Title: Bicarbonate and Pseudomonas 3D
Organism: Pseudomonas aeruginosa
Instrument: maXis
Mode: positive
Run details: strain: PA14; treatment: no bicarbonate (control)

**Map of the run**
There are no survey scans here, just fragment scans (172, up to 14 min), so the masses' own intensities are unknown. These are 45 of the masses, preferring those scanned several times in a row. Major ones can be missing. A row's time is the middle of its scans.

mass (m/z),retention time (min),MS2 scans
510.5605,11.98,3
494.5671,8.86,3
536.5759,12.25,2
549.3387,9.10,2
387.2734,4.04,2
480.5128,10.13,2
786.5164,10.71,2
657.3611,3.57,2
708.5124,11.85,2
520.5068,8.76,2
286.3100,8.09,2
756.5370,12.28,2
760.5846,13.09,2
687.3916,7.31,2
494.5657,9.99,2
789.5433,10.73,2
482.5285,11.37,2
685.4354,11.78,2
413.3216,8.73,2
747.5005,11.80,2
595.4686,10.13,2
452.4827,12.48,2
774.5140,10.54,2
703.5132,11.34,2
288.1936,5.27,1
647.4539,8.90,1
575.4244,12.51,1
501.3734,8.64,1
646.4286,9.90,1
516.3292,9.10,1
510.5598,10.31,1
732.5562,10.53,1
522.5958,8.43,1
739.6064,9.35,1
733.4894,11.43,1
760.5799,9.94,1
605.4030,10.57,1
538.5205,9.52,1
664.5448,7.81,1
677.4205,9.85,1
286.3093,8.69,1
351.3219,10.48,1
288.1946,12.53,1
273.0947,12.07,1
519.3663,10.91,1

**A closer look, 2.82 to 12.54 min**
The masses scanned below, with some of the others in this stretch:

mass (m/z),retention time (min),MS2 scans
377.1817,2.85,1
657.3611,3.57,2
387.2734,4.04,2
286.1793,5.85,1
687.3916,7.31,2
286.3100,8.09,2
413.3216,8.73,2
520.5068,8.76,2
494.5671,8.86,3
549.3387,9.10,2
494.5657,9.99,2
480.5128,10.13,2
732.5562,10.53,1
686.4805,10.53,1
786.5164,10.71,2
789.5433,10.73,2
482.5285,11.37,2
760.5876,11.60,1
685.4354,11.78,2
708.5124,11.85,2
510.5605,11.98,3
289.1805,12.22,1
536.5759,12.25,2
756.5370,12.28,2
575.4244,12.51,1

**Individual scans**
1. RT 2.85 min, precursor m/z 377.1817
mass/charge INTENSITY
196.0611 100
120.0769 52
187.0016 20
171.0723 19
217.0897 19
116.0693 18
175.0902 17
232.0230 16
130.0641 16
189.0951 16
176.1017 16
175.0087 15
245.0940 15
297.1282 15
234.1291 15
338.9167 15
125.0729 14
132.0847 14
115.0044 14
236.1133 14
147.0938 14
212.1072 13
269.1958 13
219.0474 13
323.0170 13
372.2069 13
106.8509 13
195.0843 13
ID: By mass alone: 116.0693 C5H10NO2+.

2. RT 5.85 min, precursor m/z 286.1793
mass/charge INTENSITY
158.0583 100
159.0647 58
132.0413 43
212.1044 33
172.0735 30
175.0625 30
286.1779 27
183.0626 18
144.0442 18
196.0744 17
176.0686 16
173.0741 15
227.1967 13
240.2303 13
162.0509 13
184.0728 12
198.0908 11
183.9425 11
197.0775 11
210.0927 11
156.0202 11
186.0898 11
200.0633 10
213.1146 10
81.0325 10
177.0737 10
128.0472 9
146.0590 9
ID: Ion formula C18H24NO2+; adduct and structure open. A better scan would help confirm this. Some main peaks are unassigned, so the spectrum may be mixed.

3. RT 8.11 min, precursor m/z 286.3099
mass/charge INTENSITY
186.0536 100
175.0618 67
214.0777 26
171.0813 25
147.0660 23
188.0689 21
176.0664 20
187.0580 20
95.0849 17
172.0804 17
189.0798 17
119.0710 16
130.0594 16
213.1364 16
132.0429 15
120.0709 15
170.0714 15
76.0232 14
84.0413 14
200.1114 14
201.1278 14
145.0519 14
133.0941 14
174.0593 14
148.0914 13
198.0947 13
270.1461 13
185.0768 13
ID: Unassigned.

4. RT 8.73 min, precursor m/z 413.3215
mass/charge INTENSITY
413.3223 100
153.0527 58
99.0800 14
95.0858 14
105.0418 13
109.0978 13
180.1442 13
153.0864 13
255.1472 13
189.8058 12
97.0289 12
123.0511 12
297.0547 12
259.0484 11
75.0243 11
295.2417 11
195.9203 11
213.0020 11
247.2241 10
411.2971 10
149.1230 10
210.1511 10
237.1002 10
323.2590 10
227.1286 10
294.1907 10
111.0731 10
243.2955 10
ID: By mass alone: 97.0289 C5H5O2+, 95.0858 C7H11+.

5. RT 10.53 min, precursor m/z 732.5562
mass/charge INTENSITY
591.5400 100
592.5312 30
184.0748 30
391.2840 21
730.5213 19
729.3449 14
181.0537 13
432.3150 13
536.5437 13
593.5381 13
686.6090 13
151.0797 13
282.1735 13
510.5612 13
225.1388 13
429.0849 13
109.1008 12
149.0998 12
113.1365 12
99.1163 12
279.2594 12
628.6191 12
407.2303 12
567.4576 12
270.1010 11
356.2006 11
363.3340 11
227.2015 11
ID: Best ion formula, uncertain: C40H79NO8P+.

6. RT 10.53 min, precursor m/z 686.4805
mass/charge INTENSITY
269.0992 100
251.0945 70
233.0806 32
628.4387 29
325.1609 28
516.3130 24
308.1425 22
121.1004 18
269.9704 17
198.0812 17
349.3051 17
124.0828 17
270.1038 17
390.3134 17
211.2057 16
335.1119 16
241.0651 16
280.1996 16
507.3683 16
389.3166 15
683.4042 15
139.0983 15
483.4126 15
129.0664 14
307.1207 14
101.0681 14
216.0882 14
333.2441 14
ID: Best ion formula, uncertain: C37H68NO10+. Another ion of the same compound would help confirm this. (p = 0.55).
Peak formulas, by exact mass: 121.1004 = C9H13+ | 211.2057 = C14H27O+ | 233.0806 = C13H13O4+ | 251.0945 = C16H13NO2+• | 307.1207 = C19H17NO3+• | 308.1425 = C23H18N+ | 335.1119 = C17H19O7+ | 390.3134 = C25H42O3+• | 507.3683 = C30H51O6+ | 516.3130 = C26H46NO9+ | 628.4387 = C34H62NO9+ (loss of C3H6O)

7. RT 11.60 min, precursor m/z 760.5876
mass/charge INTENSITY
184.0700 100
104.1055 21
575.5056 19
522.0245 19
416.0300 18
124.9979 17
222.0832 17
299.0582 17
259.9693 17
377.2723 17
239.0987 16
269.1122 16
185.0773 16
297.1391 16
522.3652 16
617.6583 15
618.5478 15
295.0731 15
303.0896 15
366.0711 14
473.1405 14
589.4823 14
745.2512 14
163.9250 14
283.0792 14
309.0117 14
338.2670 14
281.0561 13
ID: Best ion formula, uncertain: C42H83NO8P+.

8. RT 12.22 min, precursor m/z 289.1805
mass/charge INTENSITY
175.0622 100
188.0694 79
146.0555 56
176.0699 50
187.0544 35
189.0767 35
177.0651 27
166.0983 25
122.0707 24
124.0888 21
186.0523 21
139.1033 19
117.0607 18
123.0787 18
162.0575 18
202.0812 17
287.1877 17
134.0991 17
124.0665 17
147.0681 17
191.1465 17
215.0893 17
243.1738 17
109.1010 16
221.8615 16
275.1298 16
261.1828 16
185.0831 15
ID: Neutral losses: CH2O2 to 243.1738. By mass alone: 109.1010 C8H13+.

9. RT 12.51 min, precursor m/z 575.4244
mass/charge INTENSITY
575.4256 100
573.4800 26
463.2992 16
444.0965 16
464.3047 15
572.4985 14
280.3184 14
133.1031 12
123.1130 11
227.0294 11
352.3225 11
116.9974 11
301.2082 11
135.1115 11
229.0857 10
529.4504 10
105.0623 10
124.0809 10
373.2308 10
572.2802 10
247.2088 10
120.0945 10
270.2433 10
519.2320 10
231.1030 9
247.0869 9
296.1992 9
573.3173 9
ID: Best ion formula, uncertain: C33H60NaO6+. A better scan would help confirm this.

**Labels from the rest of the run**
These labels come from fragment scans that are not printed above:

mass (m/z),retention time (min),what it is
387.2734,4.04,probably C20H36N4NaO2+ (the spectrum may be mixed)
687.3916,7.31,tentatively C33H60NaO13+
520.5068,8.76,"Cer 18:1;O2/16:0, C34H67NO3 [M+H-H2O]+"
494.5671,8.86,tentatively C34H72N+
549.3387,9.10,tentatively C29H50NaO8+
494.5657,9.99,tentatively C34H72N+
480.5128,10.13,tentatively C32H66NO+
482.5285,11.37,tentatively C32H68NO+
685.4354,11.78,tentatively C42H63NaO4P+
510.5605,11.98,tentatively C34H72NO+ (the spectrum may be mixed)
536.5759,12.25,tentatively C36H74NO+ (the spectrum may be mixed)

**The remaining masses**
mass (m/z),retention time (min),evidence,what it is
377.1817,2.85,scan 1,not assigned
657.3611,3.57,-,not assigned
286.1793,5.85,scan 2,probably C18H24NO2+ (the spectrum may be mixed)
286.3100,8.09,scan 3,not assigned
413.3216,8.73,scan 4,not assigned
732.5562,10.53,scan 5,tentatively C40H79NO8P+
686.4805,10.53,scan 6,tentatively C37H68NO10+
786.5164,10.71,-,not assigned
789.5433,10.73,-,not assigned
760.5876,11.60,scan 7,tentatively C42H83NO8P+
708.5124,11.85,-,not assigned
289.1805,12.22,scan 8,not assigned
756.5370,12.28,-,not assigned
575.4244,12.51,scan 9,tentatively C33H60NaO6+